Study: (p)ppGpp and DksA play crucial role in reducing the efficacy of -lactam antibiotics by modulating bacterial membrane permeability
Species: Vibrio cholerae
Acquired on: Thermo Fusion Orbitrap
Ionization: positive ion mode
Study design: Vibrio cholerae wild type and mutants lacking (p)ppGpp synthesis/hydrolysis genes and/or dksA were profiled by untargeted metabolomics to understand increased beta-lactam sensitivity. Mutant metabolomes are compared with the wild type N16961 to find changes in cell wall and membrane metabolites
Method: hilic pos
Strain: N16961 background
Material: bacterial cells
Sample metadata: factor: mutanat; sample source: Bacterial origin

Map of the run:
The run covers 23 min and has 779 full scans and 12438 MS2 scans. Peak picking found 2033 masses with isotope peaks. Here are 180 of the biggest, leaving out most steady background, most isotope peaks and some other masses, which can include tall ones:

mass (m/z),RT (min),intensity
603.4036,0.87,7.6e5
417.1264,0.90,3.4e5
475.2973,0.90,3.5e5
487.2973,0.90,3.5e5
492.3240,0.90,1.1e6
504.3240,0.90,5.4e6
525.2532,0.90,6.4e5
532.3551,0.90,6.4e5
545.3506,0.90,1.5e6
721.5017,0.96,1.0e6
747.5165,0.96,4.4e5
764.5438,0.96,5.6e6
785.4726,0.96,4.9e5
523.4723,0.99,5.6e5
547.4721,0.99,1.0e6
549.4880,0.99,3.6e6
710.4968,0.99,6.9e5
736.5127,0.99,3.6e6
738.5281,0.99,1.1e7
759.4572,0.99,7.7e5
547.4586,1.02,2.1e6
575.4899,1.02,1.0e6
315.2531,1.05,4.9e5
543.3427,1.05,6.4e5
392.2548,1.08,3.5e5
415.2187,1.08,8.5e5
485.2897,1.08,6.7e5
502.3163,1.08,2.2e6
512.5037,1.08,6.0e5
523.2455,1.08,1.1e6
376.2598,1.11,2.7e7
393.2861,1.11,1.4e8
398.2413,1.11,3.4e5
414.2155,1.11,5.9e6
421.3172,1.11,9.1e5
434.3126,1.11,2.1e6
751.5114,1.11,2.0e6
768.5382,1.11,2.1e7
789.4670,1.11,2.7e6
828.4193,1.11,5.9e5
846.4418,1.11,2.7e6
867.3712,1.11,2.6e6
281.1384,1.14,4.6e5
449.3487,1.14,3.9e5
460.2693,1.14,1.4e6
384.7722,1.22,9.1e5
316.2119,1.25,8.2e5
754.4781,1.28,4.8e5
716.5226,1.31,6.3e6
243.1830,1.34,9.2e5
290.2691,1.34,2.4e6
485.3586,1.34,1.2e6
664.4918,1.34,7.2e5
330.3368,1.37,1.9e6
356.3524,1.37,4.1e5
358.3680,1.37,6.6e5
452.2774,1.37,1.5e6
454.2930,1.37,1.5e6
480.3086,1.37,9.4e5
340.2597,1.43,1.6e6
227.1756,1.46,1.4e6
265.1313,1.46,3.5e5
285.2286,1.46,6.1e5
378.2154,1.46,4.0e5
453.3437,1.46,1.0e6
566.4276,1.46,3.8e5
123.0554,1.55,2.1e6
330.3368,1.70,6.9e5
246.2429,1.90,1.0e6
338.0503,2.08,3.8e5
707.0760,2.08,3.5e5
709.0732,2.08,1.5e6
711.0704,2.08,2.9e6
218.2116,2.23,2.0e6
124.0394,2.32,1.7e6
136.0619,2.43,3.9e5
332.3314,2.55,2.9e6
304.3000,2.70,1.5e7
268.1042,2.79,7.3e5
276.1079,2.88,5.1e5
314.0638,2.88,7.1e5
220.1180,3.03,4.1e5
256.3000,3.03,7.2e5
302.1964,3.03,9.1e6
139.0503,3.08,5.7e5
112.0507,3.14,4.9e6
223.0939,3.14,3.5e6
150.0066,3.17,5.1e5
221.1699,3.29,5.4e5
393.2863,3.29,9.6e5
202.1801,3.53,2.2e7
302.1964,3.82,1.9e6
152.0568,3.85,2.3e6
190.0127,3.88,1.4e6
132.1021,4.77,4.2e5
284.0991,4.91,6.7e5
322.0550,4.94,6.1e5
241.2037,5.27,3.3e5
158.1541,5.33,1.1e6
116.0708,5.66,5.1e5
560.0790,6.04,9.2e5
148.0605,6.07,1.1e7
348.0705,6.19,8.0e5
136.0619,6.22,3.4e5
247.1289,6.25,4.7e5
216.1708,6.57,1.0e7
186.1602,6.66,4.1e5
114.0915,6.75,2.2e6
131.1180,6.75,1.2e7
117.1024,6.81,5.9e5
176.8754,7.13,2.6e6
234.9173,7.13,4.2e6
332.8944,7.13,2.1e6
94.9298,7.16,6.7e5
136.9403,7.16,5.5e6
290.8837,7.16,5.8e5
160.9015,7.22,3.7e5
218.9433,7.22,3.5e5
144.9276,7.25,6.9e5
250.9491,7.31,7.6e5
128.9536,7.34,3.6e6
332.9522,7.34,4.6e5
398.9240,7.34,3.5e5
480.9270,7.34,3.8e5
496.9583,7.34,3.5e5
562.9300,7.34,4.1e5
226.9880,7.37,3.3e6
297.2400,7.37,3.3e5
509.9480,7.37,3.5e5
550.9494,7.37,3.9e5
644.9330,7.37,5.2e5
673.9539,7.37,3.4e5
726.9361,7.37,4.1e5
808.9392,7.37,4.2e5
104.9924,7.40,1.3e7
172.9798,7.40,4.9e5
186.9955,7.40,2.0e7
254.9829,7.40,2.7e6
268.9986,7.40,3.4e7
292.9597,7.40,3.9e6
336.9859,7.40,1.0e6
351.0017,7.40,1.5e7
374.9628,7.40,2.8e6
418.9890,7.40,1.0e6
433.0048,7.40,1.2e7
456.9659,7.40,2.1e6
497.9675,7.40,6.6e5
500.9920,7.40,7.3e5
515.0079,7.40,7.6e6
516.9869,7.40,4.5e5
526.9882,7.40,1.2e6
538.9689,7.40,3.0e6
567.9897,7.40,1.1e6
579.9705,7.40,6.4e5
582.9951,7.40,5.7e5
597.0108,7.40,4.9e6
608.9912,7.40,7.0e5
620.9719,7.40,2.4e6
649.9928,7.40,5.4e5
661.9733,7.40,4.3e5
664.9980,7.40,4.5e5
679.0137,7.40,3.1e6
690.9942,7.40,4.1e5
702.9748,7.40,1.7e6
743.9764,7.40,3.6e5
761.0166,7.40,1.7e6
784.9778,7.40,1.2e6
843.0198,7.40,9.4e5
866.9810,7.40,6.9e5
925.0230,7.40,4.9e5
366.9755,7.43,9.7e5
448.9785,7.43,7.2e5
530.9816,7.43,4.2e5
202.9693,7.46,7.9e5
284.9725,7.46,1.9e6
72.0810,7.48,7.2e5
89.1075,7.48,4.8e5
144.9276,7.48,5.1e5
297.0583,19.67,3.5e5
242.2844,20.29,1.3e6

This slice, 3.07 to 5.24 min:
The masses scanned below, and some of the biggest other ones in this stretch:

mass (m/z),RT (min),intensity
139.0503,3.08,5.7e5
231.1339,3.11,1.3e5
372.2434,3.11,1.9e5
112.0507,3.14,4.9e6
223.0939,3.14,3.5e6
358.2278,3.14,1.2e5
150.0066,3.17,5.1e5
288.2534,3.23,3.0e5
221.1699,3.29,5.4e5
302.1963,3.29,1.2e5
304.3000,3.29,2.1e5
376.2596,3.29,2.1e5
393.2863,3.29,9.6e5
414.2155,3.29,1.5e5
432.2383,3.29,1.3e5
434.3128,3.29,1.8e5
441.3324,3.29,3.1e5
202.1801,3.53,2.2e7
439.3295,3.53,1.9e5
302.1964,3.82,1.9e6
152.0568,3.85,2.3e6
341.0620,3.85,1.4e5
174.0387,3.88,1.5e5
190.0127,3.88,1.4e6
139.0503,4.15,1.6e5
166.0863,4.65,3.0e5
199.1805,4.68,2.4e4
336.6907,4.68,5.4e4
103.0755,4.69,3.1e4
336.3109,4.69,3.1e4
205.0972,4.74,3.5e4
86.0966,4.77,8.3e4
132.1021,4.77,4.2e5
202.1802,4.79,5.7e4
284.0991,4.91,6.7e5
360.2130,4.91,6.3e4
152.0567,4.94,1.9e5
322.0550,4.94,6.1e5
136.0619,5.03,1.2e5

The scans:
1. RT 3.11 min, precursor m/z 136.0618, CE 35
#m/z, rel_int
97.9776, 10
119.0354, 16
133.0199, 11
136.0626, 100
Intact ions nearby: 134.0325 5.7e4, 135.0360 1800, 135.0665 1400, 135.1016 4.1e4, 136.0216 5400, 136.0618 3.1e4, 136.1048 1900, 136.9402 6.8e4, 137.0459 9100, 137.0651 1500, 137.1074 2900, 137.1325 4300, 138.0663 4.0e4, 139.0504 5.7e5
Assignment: Composition C5H6N5+; not identified further.

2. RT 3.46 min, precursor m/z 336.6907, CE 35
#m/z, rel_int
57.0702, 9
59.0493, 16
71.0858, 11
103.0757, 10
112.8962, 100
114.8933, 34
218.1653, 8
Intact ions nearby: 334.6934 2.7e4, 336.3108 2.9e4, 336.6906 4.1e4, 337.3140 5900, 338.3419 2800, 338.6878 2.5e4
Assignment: Reads as inorganic or metal-containing ion.

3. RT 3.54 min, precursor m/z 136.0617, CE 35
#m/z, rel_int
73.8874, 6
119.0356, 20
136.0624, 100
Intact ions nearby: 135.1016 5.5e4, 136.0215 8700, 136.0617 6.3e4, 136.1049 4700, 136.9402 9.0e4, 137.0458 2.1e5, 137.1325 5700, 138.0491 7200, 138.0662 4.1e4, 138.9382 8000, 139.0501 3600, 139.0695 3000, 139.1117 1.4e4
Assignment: Composition C5H6N5+; not identified further. A better scan would help confirm this.
Assigned peaks: 119.0356 C5H3N4+ (NH3 lost); 136.0624 precursor

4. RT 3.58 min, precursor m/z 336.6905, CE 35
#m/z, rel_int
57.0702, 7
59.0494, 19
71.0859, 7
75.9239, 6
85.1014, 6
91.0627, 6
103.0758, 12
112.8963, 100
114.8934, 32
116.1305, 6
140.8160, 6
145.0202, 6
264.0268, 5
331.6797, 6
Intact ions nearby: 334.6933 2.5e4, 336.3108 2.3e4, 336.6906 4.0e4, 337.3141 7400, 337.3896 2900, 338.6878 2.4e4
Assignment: Reads as inorganic or metal-containing ion.

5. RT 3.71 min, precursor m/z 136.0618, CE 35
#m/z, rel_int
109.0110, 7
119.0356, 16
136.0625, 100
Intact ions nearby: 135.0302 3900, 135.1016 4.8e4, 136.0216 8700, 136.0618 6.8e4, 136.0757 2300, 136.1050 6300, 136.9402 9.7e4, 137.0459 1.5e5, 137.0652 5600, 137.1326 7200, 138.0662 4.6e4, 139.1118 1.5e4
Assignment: Composition C5H6N5+; not identified further.
Assigned peaks: 119.0356 C5H3N4+ (NH3 lost); 136.0625 precursor

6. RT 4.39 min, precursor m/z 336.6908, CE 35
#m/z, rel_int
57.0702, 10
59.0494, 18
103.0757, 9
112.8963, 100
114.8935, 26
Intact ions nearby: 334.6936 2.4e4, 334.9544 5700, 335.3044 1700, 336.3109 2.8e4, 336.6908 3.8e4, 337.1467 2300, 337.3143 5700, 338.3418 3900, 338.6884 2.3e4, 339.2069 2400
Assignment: Reads as inorganic or metal-containing ion.

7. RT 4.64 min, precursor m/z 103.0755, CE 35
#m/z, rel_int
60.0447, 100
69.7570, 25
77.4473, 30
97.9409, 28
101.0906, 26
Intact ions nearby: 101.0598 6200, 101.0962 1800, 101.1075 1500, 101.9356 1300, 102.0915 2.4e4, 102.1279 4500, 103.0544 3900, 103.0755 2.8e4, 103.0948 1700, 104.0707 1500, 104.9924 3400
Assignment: Composition C5H11O2+; not identified further. May be an in-source fragment. Some main peaks are unassigned, so the spectrum may be mixed.

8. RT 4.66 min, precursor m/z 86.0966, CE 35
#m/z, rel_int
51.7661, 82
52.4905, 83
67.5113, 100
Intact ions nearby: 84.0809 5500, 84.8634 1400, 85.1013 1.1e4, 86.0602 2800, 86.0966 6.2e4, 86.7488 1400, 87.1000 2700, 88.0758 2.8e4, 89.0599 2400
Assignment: Composition C5H12N+; not identified further. May be an in-source fragment. Some main peaks are unassigned, so the spectrum may be mixed.

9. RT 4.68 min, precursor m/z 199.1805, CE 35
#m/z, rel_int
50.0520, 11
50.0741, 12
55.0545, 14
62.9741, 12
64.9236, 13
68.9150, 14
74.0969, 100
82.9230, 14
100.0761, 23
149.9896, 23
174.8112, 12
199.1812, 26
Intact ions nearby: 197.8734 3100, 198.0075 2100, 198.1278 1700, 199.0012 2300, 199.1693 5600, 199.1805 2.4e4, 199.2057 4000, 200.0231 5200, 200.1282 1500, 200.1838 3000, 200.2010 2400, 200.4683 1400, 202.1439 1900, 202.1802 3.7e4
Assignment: Ion formula probably C11H23N2O+.
Structure candidates for C11H22N2O [M+H]+, most likely first: 3-cyclohexyl-1,1-diethylurea, CCN(CC)C(=O)NC1CCCCC1, p=46%; none of these, p=54%
Assigned peaks: 55.0545 C4H7+; 74.0969 C4H12N+; 100.0761 C5H10NO+ (C6H13N lost); 199.1812 precursor

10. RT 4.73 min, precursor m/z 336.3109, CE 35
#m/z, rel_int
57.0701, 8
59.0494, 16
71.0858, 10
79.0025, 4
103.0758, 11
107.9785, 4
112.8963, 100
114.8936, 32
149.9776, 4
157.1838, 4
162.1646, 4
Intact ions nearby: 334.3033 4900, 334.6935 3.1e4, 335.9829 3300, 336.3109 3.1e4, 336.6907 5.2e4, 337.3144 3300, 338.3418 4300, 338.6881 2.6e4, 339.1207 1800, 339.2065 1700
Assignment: Ion formula probably C18H42NO4+. Some main peaks are unassigned, so the spectrum may be mixed. The spectrum may be mixed.

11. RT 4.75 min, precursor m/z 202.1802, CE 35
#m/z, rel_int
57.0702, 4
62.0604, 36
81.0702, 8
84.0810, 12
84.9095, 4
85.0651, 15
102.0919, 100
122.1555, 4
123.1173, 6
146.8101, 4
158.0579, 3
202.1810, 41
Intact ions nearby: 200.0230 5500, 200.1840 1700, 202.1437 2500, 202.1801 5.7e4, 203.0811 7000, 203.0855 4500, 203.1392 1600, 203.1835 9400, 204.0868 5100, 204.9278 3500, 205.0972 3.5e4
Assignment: C11H23NO2, seen as [M+H]+. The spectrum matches 4-Hydroxy-1-(2-hydroxyethyl)-2,2,6,6-tetramethylpiperidine, CC1(C)CC(O)CC(C)(C)N1CCO (MSI level 2).
Assigned peaks: 57.0702 C4H9+; 62.0604 C2H8NO+; 81.0702 C6H9+; 84.0810 C5H10N+ tetrahydropyridinium (piperidine type); 85.0651 C5H9O+; 102.0919 C5H12NO+; 123.1173 C9H15+; 202.1810 precursor

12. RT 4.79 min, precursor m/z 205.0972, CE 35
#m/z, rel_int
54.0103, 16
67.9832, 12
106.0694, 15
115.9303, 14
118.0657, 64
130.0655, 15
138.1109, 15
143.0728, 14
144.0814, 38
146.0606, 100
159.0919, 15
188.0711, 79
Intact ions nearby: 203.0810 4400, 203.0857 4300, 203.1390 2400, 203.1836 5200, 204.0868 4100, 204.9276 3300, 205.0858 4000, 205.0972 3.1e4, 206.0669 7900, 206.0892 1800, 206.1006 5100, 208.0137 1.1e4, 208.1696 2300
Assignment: Tentative: Tryptophan (C11H12N2O2, [M+H]+), NC(Cc1c[nH]c2ccccc12)C(=O)O, or a close isomer. The isomer O=C(O)CNCc1c[nH]c2ccccc12 fits about as well.
Assigned peaks: 118.0657 C8H8N+ (C3H5NO2 lost); 130.0655 C9H8N+ (C2H5NO2 lost); 143.0728 C10H9N+•; 144.0814 C10H10N+ (CH3NO2 lost); 146.0606 C9H8NO+ (C2H5NO lost); 159.0919 C10H11N2+ (CH2O2 lost); 188.0711 C11H10NO2+ (NH3 lost)

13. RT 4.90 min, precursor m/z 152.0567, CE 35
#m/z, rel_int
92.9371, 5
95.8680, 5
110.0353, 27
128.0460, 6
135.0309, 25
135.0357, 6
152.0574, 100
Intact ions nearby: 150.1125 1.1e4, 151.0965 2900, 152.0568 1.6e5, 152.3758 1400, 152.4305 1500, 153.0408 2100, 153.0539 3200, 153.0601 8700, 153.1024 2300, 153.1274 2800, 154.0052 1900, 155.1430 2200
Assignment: Composition C5H6N5O+; not identified further.
Assigned peaks: 110.0353 C4H4N3O+ (CH2N2 lost); 135.0309 C5H3N4O+ (NH3 lost); 152.0574 precursor

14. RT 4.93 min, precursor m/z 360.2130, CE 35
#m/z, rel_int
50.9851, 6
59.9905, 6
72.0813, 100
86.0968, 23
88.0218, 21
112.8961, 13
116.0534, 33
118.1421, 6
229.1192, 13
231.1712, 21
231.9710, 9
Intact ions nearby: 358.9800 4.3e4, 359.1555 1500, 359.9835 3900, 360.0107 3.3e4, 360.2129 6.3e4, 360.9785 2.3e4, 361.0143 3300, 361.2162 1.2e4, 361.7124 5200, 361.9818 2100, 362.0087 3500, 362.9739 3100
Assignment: Likely formula C16H29N3O6 ([M+H]+, ion C16H30N3O6+).
Assigned peaks: 72.0813 C4H10N+; 86.0968 C5H12N+; 229.1192 C10H17N2O4+; 231.1712 C11H23N2O3+

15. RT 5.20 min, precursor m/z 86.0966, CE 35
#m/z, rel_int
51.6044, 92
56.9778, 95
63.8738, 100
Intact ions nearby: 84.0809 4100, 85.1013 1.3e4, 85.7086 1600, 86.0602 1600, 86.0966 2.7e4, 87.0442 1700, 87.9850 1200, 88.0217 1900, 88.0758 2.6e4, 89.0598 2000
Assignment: Ion formula probably C5H12N+. May be an in-source fragment. Some main peaks are unassigned, so the spectrum may be mixed.

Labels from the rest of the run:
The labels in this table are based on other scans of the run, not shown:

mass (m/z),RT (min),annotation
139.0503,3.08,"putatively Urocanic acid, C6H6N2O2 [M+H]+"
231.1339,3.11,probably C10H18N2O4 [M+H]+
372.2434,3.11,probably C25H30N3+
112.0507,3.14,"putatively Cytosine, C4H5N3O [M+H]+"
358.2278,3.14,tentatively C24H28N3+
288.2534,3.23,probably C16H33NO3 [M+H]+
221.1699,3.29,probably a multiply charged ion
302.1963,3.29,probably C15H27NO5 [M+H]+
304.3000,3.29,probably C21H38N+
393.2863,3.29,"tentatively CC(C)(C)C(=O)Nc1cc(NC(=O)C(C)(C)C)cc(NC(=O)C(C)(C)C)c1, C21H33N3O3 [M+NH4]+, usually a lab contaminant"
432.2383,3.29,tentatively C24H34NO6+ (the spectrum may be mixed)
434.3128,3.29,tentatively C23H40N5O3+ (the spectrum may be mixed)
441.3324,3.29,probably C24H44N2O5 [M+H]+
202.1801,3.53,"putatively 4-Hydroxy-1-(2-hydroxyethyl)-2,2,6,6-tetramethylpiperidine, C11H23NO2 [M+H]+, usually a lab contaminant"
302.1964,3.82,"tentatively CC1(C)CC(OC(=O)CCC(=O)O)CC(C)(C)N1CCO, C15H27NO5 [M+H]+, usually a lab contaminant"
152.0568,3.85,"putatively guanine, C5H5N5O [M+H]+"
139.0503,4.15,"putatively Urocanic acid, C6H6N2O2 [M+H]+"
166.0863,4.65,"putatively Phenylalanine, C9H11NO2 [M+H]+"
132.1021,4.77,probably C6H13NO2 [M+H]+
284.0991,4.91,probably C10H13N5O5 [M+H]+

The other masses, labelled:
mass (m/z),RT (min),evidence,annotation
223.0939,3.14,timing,probably [2M+H]+ of the molecule that gives 112.0507 (putatively Cytosine)
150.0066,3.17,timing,probably [M+K]+ of the molecule that gives 112.0507 (putatively Cytosine)
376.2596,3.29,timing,"probably [M+H]+ of the molecule that gives 393.2863 (C21H33N3O3), usually a lab contaminant"
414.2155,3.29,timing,"probably [M+K]+ of the molecule that gives 393.2863 (C21H33N3O3), usually a lab contaminant"
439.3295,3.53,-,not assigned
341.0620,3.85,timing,probably [2M+K]+ of the molecule that gives 152.0568 (putatively guanine)
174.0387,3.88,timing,probably [M+Na]+ of the molecule that gives 152.0568 (putatively guanine)
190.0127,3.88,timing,probably [M+K]+ of the molecule that gives 152.0568 (putatively guanine)
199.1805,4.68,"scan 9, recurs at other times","tentatively C11H23N2O+ (perhaps background, or a peak's tail)"
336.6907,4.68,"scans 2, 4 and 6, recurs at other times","probably an inorganic or metal-containing ion (perhaps background, or a peak's tail)"
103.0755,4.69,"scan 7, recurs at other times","probably C5H11O2+ (the spectrum may be mixed) (perhaps background, or a peak's tail)"
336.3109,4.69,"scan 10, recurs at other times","tentatively C18H42NO4+ (the spectrum may be mixed) (perhaps background, or a peak's tail)"
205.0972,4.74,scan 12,"tentatively Tryptophan or an isomer, C11H12N2O2 [M+H]+"
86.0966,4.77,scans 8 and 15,probably C5H12N+ (the spectrum may be mixed)
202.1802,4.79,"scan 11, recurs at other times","putatively 4-Hydroxy-1-(2-hydroxyethyl)-2,2,6,6-tetramethylpiperidine, C11H23NO2 [M+H]+, usually a lab contaminant (perhaps background, or a peak's tail)"
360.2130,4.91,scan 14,probably C16H29N3O6 [M+H]+
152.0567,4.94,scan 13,C5H6N5O+
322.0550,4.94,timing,probably [M+K]+ of the molecule that gives 284.0991 (C10H13N5O5)
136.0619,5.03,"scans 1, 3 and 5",probably C5H6N5+

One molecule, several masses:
- At 3.14 min, 3 masses probably come from one molecule, putatively Cytosine (C4H5N3O): 112.0507 [M+H]+, 150.0066 [M+K]+ and 223.0939 [2M+H]+.
- At 3.29 min, 3 masses probably come from one molecule, tentatively CC(C)(C)C(=O)Nc1cc(NC(=O)C(C)(C)C)cc(NC(=O)C(C)(C)C)c1 (C21H33N3O3), usually a lab contaminant: 393.2863 [M+NH4]+, 376.2596 [M+H]+ and 414.2155 [M+K]+.
- At 3.85 min, 4 masses probably come from one molecule, putatively guanine (C5H5N5O): 152.0568 [M+H]+, 174.0387 [M+Na]+, 190.0127 [M+K]+ and 341.0620 [2M+K]+.
- At 4.91 min, 2 masses probably come from one molecule, C10H13N5O5: 284.0991 [M+H]+ and 322.0550 [M+K]+.